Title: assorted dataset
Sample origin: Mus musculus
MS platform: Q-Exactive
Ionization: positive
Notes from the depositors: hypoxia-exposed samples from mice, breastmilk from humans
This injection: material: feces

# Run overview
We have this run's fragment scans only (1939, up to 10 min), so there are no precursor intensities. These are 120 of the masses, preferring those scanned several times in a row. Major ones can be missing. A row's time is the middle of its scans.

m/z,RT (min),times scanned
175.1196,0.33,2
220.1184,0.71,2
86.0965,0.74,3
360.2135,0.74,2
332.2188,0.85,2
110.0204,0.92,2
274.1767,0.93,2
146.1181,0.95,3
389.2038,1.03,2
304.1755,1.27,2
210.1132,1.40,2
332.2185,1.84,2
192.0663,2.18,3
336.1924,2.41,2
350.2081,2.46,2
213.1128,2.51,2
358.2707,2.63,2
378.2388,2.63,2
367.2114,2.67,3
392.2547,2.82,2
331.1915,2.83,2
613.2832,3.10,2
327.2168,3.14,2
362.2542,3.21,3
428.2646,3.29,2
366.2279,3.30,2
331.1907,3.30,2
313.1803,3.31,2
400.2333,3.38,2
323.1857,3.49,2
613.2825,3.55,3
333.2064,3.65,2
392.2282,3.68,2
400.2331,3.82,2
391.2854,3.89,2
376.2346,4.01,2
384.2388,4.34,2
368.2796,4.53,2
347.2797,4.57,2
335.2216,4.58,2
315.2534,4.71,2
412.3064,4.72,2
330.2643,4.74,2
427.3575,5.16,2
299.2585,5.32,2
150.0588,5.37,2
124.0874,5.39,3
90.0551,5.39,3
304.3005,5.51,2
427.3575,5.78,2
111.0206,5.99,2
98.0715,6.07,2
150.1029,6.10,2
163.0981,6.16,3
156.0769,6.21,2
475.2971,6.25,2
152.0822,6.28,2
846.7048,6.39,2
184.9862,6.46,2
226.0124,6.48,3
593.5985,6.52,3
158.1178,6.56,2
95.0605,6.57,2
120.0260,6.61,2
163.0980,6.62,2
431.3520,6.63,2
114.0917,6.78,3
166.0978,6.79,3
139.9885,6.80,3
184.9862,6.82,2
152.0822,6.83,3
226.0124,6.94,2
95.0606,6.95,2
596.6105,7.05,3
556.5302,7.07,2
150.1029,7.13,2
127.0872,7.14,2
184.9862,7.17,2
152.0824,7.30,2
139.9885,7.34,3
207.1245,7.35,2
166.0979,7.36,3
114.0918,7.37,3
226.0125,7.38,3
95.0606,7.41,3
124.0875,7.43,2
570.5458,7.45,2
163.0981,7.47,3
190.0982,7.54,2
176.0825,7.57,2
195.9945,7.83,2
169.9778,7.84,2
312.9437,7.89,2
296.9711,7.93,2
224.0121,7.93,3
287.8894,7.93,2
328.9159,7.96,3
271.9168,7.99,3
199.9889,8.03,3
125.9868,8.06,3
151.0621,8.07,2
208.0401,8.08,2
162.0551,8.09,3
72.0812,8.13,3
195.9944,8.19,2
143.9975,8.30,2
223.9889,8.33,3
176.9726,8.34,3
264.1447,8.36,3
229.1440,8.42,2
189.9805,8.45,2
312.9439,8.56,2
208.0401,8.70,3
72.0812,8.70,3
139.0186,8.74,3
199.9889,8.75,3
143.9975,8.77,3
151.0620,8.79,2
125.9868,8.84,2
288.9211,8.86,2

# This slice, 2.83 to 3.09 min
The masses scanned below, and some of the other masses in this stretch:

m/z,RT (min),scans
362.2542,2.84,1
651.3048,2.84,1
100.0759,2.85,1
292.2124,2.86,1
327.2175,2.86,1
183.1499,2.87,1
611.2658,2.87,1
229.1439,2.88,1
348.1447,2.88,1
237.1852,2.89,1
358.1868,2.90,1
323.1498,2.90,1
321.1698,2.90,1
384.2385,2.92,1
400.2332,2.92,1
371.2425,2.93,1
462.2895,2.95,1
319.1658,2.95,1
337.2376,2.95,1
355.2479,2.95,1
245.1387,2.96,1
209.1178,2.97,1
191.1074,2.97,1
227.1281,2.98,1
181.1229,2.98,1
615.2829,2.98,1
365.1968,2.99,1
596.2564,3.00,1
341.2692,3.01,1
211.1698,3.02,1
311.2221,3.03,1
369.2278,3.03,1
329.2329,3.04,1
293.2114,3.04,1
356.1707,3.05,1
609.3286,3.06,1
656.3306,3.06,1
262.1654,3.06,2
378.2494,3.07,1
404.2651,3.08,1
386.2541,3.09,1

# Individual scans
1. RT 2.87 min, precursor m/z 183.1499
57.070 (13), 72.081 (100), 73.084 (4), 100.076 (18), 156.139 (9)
Ion formula C10H19N2O+; adduct and structure open. (p = 1.00).
Annotated peaks:
m/z 57.070 C4H9+
m/z 72.081 C4H10N+
m/z 100.076 C5H10NO+
m/z 156.139 C9H18NO+

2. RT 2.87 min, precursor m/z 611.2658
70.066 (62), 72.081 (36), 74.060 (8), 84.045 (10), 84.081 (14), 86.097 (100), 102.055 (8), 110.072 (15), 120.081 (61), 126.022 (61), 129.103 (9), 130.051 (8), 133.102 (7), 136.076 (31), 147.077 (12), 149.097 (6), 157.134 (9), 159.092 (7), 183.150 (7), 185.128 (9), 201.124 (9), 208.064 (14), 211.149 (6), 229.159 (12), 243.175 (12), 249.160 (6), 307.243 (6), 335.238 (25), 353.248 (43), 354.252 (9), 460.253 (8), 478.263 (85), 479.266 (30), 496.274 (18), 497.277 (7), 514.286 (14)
C26H47N2O10S2+; most likely C26H43NO10S2 as [M+NH4]+. No structure assigned. (p = 0.95). Likely class: Steroids and steroid derivatives.
Possible structures for C26H43NO10S2 [M+NH4]+ (probability):
Taurocholenate sulfate, CC(C=CC(=O)NCCS(=O)(=O)O)C1CCC2C3C(O)CC4CC(OS(=O)(=O)O)CCC4(C)C3CC(O)C12C, p=6%
CC(CCC(=O)NCCS(=O)(=O)O)C1CCC2C3C(O)CC4CC(=O)CCC4(C)C3CC(OS(=O)(=O)O)C12C (in silico), p=6%
CC(CCC(=O)NCCS(=O)(=O)O)C1CCC2C3C(OS(=O)(=O)O)CC4CC(=O)CCC4(C)C3CC(O)C12C (in silico), p=5%
none of these, p=83%
Annotated peaks:
m/z 70.066 C4H8N+
m/z 72.081 C4H10N+
m/z 74.060 C3H8NO+
m/z 84.045 C4H6NO+
m/z 84.081 C5H10N+
m/z 86.097 C5H12N+
m/z 102.055 C4H8NO2+
m/z 120.081 C8H10N+
m/z 126.022 C2H8NO3S+
m/z 129.103 C6H13N2O+
m/z 130.051 C5H8NO3+
m/z 136.076 C8H10NO+
m/z 147.077 C5H11N2O3+
m/z 149.097 C10H13O+
m/z 157.134 C8H17N2O+
m/z 159.092 C10H11N2+
m/z 183.150 C10H19N2O+
m/z 185.128 C9H17N2O2+
m/z 201.124 C9H17N2O3+
m/z 208.064 C7H14NO4S+
m/z 211.149 C16H19+
m/z 229.159 C16H21O+
m/z 243.175 C17H23O+
m/z 249.160 C14H21N2O2+
m/z 514.286 C26H44NO7S+

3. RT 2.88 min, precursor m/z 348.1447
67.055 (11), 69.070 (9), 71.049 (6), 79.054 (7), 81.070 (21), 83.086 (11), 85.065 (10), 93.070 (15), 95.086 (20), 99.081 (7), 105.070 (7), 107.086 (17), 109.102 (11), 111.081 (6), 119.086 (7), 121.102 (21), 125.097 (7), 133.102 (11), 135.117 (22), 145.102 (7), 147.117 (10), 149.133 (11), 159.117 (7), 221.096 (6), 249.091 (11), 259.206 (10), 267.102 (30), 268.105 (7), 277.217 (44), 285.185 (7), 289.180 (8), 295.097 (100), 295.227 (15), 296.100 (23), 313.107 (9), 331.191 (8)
C18H22NO6+; most likely C18H18O6 as [M+NH4]+. No structure assigned. (p = 0.89).
Possible structures for C18H18O6 [M+NH4]+ (probability):
O=C(O)CCc1ccc(O)c(-c2cc(CCC(=O)O)ccc2O)c1, p=19%
2,2-bis(3-hydroxyphenyl)hexanedioic acid, O=C(O)CCCC(C(=O)O)(c1cccc(O)c1)c1cccc(O)c1, p=5%
none of these, p=76%
Annotated peaks:
m/z 67.055 C5H7+
m/z 69.070 C5H9+
m/z 71.049 C4H7O+
m/z 79.054 C6H7+
m/z 81.070 C6H9+
m/z 83.086 C6H11+
m/z 85.065 C5H9O+
m/z 93.070 C7H9+
m/z 95.086 C7H11+
m/z 99.081 C6H11O+
m/z 105.070 C8H9+
m/z 107.086 C8H11+
m/z 109.102 C8H13+
m/z 111.081 C7H11O+
m/z 119.086 C9H11+
m/z 125.097 C8H13O+
m/z 135.117 C10H15+
m/z 145.102 C11H13+
m/z 147.117 C11H15+
m/z 149.133 C11H17+
m/z 159.117 C12H15+
m/z 221.096 C16H13O+
m/z 249.091 C17H13O2+
m/z 267.102 C17H15O3+
m/z 295.097 C18H15O4+
m/z 313.107 C18H17O5+

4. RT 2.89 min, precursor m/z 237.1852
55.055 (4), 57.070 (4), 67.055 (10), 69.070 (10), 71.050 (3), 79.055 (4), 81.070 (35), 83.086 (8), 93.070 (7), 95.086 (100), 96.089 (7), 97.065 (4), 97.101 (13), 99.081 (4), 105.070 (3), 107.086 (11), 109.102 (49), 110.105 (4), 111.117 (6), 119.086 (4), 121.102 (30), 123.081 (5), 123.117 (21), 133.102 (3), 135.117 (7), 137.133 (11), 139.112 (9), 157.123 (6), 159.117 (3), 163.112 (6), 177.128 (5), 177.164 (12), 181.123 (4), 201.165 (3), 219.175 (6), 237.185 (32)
Ion formula C15H25O2+; adduct and structure open. (p = 1.00).
Annotated peaks:
m/z 67.055 C5H7+
m/z 69.070 C5H9+
m/z 79.055 C6H7+
m/z 81.070 C6H9+
m/z 83.086 C6H11+
m/z 93.070 C7H9+
m/z 95.086 C7H11+
m/z 97.065 C6H9O+
m/z 97.101 C7H13+
m/z 107.086 C8H11+
m/z 109.102 C8H13+
m/z 111.117 C8H15+
m/z 119.086 C9H11+
m/z 123.081 C8H11O+
m/z 123.117 C9H15+
m/z 135.117 C10H15+
m/z 137.133 C10H17+
m/z 139.112 C9H15O+
m/z 157.123 C9H17O2+
m/z 163.112 C11H15O+
m/z 177.128 C12H17O+
m/z 177.164 C13H21+
m/z 181.123 C11H17O2+
m/z 219.175 C15H23O+
m/z 237.185 precursor

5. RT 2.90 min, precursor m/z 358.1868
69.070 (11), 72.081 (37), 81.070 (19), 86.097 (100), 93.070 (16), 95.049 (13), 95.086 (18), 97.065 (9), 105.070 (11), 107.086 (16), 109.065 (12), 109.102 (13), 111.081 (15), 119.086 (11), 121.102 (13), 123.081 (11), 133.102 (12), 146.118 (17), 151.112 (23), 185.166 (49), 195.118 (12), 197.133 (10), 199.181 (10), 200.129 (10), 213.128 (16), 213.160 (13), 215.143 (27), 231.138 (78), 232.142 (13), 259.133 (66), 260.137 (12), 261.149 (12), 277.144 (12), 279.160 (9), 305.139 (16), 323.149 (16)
Best ion formula, uncertain: C17H28NO7+. The call may need more than this one scan. (p = 0.76).
Annotated peaks:
m/z 69.070 C5H9+
m/z 72.081 C4H10N+
m/z 81.070 C6H9+
m/z 86.097 C5H12N+
m/z 93.070 C7H9+
m/z 95.049 C6H7O+
m/z 95.086 C7H11+
m/z 97.065 C6H9O+
m/z 105.070 C8H9+
m/z 107.086 C8H11+
m/z 109.065 C7H9O+
m/z 109.102 C8H13+
m/z 111.081 C7H11O+
m/z 119.086 C9H11+
m/z 123.081 C8H11O+
m/z 146.118 C7H16NO2+
m/z 151.112 C10H15O+
m/z 195.118 C15H15+
m/z 197.133 C15H17+
m/z 200.129 C10H18NO3+
m/z 213.128 C15H17O+
m/z 215.143 C15H19O+
m/z 231.138 C15H19O2+
m/z 259.133 C16H19O3+
m/z 261.149 C16H21O3+
m/z 277.144 C16H21O4+
m/z 279.160 C16H23O4+
m/z 305.139 C17H21O5+
m/z 323.149 C17H23O6+

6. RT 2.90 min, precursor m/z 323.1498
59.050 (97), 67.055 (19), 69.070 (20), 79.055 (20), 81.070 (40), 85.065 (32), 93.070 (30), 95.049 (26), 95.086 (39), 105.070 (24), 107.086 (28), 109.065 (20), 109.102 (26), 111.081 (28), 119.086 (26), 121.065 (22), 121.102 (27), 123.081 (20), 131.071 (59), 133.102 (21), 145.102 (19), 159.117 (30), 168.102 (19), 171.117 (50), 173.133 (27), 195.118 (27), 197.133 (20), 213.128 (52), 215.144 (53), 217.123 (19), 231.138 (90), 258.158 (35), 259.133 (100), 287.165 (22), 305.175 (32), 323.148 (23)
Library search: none. No confident formula. Losses from the precursor: CH2O2 + H2O to 259.133. Small ions: 173.133 C13H17+, 171.117 C13H15+, 159.117 C12H15+, 145.102 C11H13+, 131.071 C6H11O3+, 123.081 C8H11O+, 121.065 C8H9O+, 119.086 C9H11+, 111.081 C7H11O+, 109.102 C8H13+, 109.065 C7H9O+, 107.086 C8H11+, 105.070 C8H9+, 95.086 C7H11+, 95.049 C6H7O+, 93.070 C7H9+, 85.065 C5H9O+, 81.070 C6H9+, 79.055 C6H7+, 69.070 C5H9+, 67.055 C5H7+, 59.050 C3H7O+.

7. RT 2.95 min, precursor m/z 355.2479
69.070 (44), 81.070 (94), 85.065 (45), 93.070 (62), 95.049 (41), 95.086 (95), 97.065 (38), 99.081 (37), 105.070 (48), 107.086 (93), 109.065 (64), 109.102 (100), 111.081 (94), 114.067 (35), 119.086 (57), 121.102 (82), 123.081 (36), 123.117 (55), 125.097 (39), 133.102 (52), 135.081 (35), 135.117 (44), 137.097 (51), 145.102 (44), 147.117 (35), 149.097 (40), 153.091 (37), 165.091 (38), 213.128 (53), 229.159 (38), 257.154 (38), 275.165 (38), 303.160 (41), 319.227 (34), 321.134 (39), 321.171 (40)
C20H35O5+; most likely C20H34O5 as [M+H]+. No structure assigned. (p = 0.73).
Annotated peaks:
m/z 69.070 C5H9+
m/z 81.070 C6H9+
m/z 85.065 C5H9O+
m/z 93.070 C7H9+
m/z 95.049 C6H7O+
m/z 95.086 C7H11+
m/z 97.065 C6H9O+
m/z 99.081 C6H11O+
m/z 105.070 C8H9+
m/z 107.086 C8H11+
m/z 109.065 C7H9O+
m/z 109.102 C8H13+
m/z 111.081 C7H11O+
m/z 119.086 C9H11+
m/z 123.081 C8H11O+
m/z 123.117 C9H15+
m/z 125.097 C8H13O+
m/z 135.081 C9H11O+
m/z 135.117 C10H15+
m/z 137.097 C9H13O+
m/z 145.102 C11H13+
m/z 147.117 C11H15+
m/z 149.097 C10H13O+
m/z 153.091 C9H13O2+
m/z 165.091 C10H13O2+
m/z 257.154 C17H21O2+
m/z 275.165 C17H23O3+
m/z 319.227 C20H31O3+

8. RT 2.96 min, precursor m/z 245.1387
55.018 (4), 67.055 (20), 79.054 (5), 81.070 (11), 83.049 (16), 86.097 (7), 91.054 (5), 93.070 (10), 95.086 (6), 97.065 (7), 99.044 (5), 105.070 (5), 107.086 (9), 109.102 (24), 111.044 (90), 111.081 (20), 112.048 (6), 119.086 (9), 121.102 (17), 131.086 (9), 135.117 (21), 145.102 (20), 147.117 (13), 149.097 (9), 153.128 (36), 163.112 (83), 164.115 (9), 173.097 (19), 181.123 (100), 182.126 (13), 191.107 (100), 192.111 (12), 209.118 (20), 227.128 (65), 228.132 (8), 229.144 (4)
C12H21O5+; most likely C12H20O5 as [M+H]+. No structure assigned. (p = 0.98).
Possible structures for C12H20O5 [M+H]+ (probability):
4-Oxododecanedioic acid, O=C(O)CCCCCCCC(=O)CCC(=O)O, p=18%
none of these, p=82%
Annotated peaks:
m/z 55.018 C3H3O+
m/z 67.055 C5H7+
m/z 79.054 C6H7+
m/z 81.070 C6H9+
m/z 83.049 C5H7O+
m/z 91.054 C7H7+
m/z 93.070 C7H9+
m/z 95.086 C7H11+
m/z 97.065 C6H9O+
m/z 99.044 C5H7O2+
m/z 105.070 C8H9+
m/z 107.086 C8H11+
m/z 109.102 C8H13+
m/z 111.044 C6H7O2+
m/z 111.081 C7H11O+
m/z 119.086 C9H11+
m/z 131.086 C10H11+
m/z 135.117 C10H15+
m/z 145.102 C11H13+
m/z 147.117 C11H15+
m/z 149.097 C10H13O+
m/z 153.128 C10H17O+
m/z 163.112 C11H15O+
m/z 173.097 C12H13O+
m/z 181.123 C11H17O2+
m/z 191.107 C12H15O2+
m/z 209.118 C12H17O3+
m/z 227.128 C12H19O4+

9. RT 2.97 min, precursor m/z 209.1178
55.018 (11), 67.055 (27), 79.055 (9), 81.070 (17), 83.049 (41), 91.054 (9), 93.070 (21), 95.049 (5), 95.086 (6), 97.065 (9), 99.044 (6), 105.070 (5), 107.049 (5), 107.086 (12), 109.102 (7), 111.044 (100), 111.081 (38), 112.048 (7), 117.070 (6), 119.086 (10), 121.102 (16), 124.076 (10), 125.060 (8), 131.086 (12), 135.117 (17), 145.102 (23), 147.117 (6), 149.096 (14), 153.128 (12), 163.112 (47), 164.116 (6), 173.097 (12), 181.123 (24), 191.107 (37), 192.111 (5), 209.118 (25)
Appears at about the same time as scan 8, and the two masses fit one molecule, C12H20O5, as [M+H]+ there and [M+H-2H2O]+ here. The ion is then C12H17O3+.
Annotated peaks:
m/z 55.018 C3H3O+
m/z 67.055 C5H7+
m/z 79.055 C6H7+
m/z 81.070 C6H9+
m/z 83.049 C5H7O+
m/z 91.054 C7H7+
m/z 93.070 C7H9+
m/z 95.049 C6H7O+
m/z 95.086 C7H11+
m/z 97.065 C6H9O+
m/z 99.044 C5H7O2+
m/z 105.070 C8H9+
m/z 107.049 C7H7O+
m/z 107.086 C8H11+
m/z 109.102 C8H13+
m/z 111.044 C6H7O2+
m/z 111.081 C7H11O+
m/z 117.070 C9H9+
m/z 119.086 C9H11+
m/z 125.060 C7H9O2+
m/z 131.086 C10H11+
m/z 135.117 C10H15+
m/z 145.102 C11H13+
m/z 147.117 C11H15+
m/z 149.096 C10H13O+
m/z 153.128 C10H17O+
m/z 163.112 C11H15O+
m/z 173.097 C12H13O+
m/z 181.123 C11H17O2+
m/z 191.107 C12H15O2+
m/z 209.118 precursor

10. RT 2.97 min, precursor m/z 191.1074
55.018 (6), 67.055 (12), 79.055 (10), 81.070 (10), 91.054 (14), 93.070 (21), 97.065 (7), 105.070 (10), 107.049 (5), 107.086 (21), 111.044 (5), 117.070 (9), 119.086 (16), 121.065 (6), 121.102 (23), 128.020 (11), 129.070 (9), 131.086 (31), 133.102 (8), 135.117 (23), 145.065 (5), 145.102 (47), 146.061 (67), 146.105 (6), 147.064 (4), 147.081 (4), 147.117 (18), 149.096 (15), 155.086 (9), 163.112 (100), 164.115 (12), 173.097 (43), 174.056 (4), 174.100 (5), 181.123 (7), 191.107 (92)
Ion formula C12H15O2+; adduct and structure open. (p = 0.99).
Annotated peaks:
m/z 55.018 C3H3O+
m/z 67.055 C5H7+
m/z 79.055 C6H7+
m/z 81.070 C6H9+
m/z 91.054 C7H7+
m/z 93.070 C7H9+
m/z 97.065 C6H9O+
m/z 105.070 C8H9+
m/z 107.049 C7H7O+
m/z 107.086 C8H11+
m/z 111.044 C6H7O2+
m/z 117.070 C9H9+
m/z 119.086 C9H11+
m/z 121.065 C8H9O+
m/z 129.070 C10H9+
m/z 131.086 C10H11+
m/z 135.117 C10H15+
m/z 145.065 C10H9O+
m/z 145.102 C11H13+
m/z 147.081 C10H11O+
m/z 147.117 C11H15+
m/z 149.096 C10H13O+
m/z 155.086 C12H11+
m/z 163.112 C11H15O+
m/z 173.097 C12H13O+
m/z 191.107 precursor

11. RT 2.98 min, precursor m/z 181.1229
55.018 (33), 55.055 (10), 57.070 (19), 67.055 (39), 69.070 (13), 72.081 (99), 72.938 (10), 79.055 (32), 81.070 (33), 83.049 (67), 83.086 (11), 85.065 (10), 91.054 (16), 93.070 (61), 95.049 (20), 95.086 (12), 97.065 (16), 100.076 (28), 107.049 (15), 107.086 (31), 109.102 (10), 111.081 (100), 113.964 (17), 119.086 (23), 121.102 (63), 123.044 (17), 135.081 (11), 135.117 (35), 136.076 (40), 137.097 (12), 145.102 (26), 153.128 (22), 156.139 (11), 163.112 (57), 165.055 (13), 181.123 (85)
Ion formula C11H17O2+; adduct and structure open. (p = 1.00).
Annotated peaks:
m/z 55.018 C3H3O+
m/z 55.055 C4H7+
m/z 57.070 C4H9+
m/z 67.055 C5H7+
m/z 69.070 C5H9+
m/z 79.055 C6H7+
m/z 81.070 C6H9+
m/z 83.049 C5H7O+
m/z 83.086 C6H11+
m/z 85.065 C5H9O+
m/z 91.054 C7H7+
m/z 93.070 C7H9+
m/z 95.049 C6H7O+
m/z 95.086 C7H11+
m/z 97.065 C6H9O+
m/z 107.049 C7H7O+
m/z 107.086 C8H11+
m/z 109.102 C8H13+
m/z 111.081 C7H11O+
m/z 119.086 C9H11+
m/z 123.044 C7H7O2+
m/z 135.081 C9H11O+
m/z 135.117 C10H15+
m/z 137.097 C9H13O+
m/z 145.102 C11H13+
m/z 153.128 C10H17O+
m/z 163.112 C11H15O+
m/z 181.123 precursor

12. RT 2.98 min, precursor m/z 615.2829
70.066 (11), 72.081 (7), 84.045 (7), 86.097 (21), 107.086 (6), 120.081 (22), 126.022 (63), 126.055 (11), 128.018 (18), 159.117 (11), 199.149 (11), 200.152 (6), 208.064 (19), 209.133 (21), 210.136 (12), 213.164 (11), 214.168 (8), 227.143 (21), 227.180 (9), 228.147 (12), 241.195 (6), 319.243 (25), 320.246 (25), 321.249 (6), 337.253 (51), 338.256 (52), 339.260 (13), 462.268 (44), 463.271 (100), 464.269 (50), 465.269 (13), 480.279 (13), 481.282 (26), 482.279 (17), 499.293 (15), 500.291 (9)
Best ion formula, uncertain: C26H49N2O10S2+. (p = 0.87) Likely class: Steroids and steroid derivatives. What was isolated is the M+2 isotope of that ion.

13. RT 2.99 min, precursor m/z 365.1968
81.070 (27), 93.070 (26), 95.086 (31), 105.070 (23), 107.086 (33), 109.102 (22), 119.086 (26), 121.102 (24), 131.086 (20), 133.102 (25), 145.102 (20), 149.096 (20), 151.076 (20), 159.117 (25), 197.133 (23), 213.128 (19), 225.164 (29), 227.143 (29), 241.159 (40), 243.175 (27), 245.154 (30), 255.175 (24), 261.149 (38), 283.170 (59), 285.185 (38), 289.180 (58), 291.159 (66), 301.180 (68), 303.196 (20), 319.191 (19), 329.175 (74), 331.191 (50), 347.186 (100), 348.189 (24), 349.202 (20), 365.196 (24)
C20H29O6+; most likely C20H28O6 as [M+H]+. No structure assigned. (p = 0.82).
Annotated peaks:
m/z 81.070 C6H9+
m/z 93.070 C7H9+
m/z 95.086 C7H11+
m/z 105.070 C8H9+
m/z 107.086 C8H11+
m/z 109.102 C8H13+
m/z 119.086 C9H11+
m/z 131.086 C10H11+
m/z 145.102 C11H13+
m/z 149.096 C10H13O+
m/z 151.076 C9H11O2+
m/z 159.117 C12H15+
m/z 197.133 C15H17+
m/z 213.128 C15H17O+
m/z 225.164 C17H21+
m/z 227.143 C16H19O+
m/z 241.159 C17H21O+
m/z 243.175 C17H23O+
m/z 245.154 C16H21O2+
m/z 255.175 C18H23O+
m/z 261.149 C16H21O3+
m/z 283.170 C19H23O2+
m/z 285.185 C19H25O2+
m/z 289.180 C18H25O3+
m/z 291.159 C17H23O4+
m/z 301.180 C19H25O3+
m/z 303.196 C19H27O3+
m/z 319.191 C19H27O4+
m/z 329.175 C20H25O4+
m/z 347.186 C20H27O5+
m/z 365.196 precursor

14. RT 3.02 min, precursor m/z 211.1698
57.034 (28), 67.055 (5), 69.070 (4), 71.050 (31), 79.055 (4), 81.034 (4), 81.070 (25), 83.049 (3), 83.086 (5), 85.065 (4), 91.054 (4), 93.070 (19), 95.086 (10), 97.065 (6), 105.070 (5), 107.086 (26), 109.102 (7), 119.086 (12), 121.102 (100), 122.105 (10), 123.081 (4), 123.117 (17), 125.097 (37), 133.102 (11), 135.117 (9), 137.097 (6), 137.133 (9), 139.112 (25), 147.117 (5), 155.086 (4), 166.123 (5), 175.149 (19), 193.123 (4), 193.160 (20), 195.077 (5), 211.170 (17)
C13H23O2+; most likely C13H22O2 as [M+H]+. No structure assigned. (p = 0.87).
Annotated peaks:
m/z 57.034 C3H5O+
m/z 67.055 C5H7+
m/z 71.050 C4H7O+
m/z 79.055 C6H7+
m/z 81.070 C6H9+
m/z 83.086 C6H11+
m/z 91.054 C7H7+
m/z 93.070 C7H9+
m/z 95.086 C7H11+
m/z 97.065 C6H9O+
m/z 105.070 C8H9+
m/z 107.086 C8H11+
m/z 109.102 C8H13+
m/z 123.117 C9H15+
m/z 125.097 C8H13O+
m/z 135.117 C10H15+
m/z 137.097 C9H13O+
m/z 137.133 C10H17+
m/z 139.112 C9H15O+
m/z 147.117 C11H15+
m/z 175.149 C13H19+
m/z 193.160 C13H21O+
m/z 211.170 precursor

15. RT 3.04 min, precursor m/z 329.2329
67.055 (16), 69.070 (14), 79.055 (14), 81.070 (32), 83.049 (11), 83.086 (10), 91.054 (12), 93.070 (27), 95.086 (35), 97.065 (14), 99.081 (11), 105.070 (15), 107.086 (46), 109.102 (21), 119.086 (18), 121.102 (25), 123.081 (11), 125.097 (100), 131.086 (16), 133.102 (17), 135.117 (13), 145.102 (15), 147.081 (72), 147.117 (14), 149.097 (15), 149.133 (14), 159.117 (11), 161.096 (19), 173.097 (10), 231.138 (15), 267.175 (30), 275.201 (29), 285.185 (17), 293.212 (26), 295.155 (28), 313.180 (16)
Ion formula C18H33O5+; adduct and structure open. (p = 0.99).
Annotated peaks:
m/z 67.055 C5H7+
m/z 69.070 C5H9+
m/z 79.055 C6H7+
m/z 81.070 C6H9+
m/z 83.049 C5H7O+
m/z 83.086 C6H11+
m/z 91.054 C7H7+
m/z 93.070 C7H9+
m/z 95.086 C7H11+
m/z 97.065 C6H9O+
m/z 99.081 C6H11O+
m/z 105.070 C8H9+
m/z 107.086 C8H11+
m/z 109.102 C8H13+
m/z 119.086 C9H11+
m/z 123.081 C8H11O+
m/z 125.097 C8H13O+
m/z 131.086 C10H11+
m/z 135.117 C10H15+
m/z 145.102 C11H13+
m/z 147.081 C10H11O+
m/z 147.117 C11H15+
m/z 149.097 C10H13O+
m/z 149.133 C11H17+
m/z 159.117 C12H15+
m/z 161.096 C11H13O+
m/z 173.097 C12H13O+
m/z 231.138 C15H19O2+
m/z 275.201 C18H27O2+
m/z 293.212 C18H29O3+

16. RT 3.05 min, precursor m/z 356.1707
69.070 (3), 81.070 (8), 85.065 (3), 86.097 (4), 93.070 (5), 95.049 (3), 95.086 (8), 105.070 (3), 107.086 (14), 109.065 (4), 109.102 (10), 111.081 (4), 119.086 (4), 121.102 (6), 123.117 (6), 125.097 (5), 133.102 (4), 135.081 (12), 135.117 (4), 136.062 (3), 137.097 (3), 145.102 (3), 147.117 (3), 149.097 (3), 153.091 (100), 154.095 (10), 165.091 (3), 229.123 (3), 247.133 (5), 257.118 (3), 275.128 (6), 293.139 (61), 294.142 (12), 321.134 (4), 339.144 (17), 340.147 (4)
C17H26NO7+; most likely C17H22O7 as [M+NH4]+. No structure assigned. (p = 0.94).
Annotated peaks:
m/z 81.070 C6H9+
m/z 93.070 C7H9+
m/z 95.086 C7H11+
m/z 107.086 C8H11+
m/z 109.065 C7H9O+
m/z 109.102 C8H13+
m/z 111.081 C7H11O+
m/z 123.117 C9H15+
m/z 125.097 C8H13O+
m/z 135.081 C9H11O+
m/z 153.091 C9H13O2+
m/z 247.133 C15H19O3+
m/z 275.128 C16H19O4+
m/z 293.139 C16H21O5+
m/z 339.144 C17H23O7+

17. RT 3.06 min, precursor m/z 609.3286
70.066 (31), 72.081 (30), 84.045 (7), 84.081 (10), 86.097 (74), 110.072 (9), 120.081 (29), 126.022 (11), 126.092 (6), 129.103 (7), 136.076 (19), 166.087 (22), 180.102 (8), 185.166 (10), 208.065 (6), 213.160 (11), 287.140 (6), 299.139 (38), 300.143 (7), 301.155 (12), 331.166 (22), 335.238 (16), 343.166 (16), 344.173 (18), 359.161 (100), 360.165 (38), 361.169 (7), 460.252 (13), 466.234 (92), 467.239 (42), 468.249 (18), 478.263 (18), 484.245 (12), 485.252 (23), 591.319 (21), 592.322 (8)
C33H45N4O7+; most likely C33H44N4O7 as [M+H]+. No structure assigned. (p = 0.93). Likely class: Tetrapyrroles and derivatives.
Annotated peaks:
m/z 70.066 C4H8N+
m/z 72.081 C4H10N+
m/z 84.045 C4H6NO+
m/z 84.081 C5H10N+
m/z 86.097 C5H12N+
m/z 110.072 C5H8N3+
m/z 120.081 C8H10N+
m/z 126.092 C7H12NO+
m/z 129.103 C6H13N2O+
m/z 136.076 C8H10NO+
m/z 166.087 C9H12NO2+
m/z 180.102 C10H14NO2+
m/z 185.166 C10H21N2O+
m/z 213.160 C11H21N2O2+
m/z 287.140 C16H19N2O3+
m/z 299.139 C17H19N2O3+
m/z 301.155 C17H21N2O3+
m/z 331.166 C18H23N2O4+
m/z 335.238 C24H31O+
m/z 343.166 C19H23N2O4+
m/z 344.173 C19H24N2O4+•
m/z 359.161 C19H23N2O5+
m/z 460.252 C32H32N2O+•
m/z 466.234 C26H32N3O5+
m/z 478.263 C32H34N2O2+•
m/z 484.245 C26H34N3O6+
m/z 485.252 C26H35N3O6+•
m/z 591.319 C33H43N4O6+

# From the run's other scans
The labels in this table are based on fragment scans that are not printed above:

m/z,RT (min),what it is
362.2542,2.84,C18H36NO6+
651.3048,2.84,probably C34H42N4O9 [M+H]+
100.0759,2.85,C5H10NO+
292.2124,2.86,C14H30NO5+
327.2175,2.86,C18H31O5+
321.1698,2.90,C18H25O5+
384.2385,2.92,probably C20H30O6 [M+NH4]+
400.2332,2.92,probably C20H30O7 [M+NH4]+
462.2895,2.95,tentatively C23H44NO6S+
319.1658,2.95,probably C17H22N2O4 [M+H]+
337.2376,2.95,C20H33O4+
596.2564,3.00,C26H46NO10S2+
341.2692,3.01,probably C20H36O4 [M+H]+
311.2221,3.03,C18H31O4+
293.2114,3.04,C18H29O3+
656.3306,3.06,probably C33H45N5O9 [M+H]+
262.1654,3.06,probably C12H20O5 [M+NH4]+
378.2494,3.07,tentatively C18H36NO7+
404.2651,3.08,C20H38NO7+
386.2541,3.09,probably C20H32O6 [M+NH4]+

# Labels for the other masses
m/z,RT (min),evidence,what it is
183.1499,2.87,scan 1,C10H19N2O+
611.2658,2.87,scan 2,probably C26H43NO10S2 [M+NH4]+
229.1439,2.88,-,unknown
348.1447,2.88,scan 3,probably C18H18O6 [M+NH4]+
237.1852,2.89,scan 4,C15H25O2+
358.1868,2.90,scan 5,tentatively C17H28NO7+
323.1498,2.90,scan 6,unknown
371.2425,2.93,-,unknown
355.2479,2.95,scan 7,probably C20H34O5 [M+H]+
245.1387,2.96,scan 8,probably C12H20O5 [M+H]+
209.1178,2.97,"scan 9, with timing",probably [M+H-2H2O]+ of the molecule that gives 245.1387 (C12H20O5)
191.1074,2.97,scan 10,C12H15O2+
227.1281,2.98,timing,probably [M+H-H2O]+ of the molecule that gives 245.1387 (C12H20O5)
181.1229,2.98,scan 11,C11H17O2+
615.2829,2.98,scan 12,perhaps an isotope peak of C26H49N2O10S2+
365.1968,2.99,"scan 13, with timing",probably [M+H-H2O]+ of the molecule that gives 400.2332 (C20H30O7)
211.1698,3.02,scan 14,probably C13H22O2 [M+H]+
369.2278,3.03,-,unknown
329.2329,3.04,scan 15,C18H33O5+
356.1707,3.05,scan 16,probably C17H22O7 [M+NH4]+
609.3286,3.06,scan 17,probably C33H44N4O7 [M+H]+

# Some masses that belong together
- At 2.92 min, 2 masses probably come from one molecule, C20H30O7: 400.2332 [M+NH4]+ and 365.1968 [M+H-H2O]+.
- At 2.96 min, 3 masses probably come from one molecule, C12H20O5: 245.1387 [M+H]+, 227.1281 [M+H-H2O]+ and 209.1178 [M+H-2H2O]+.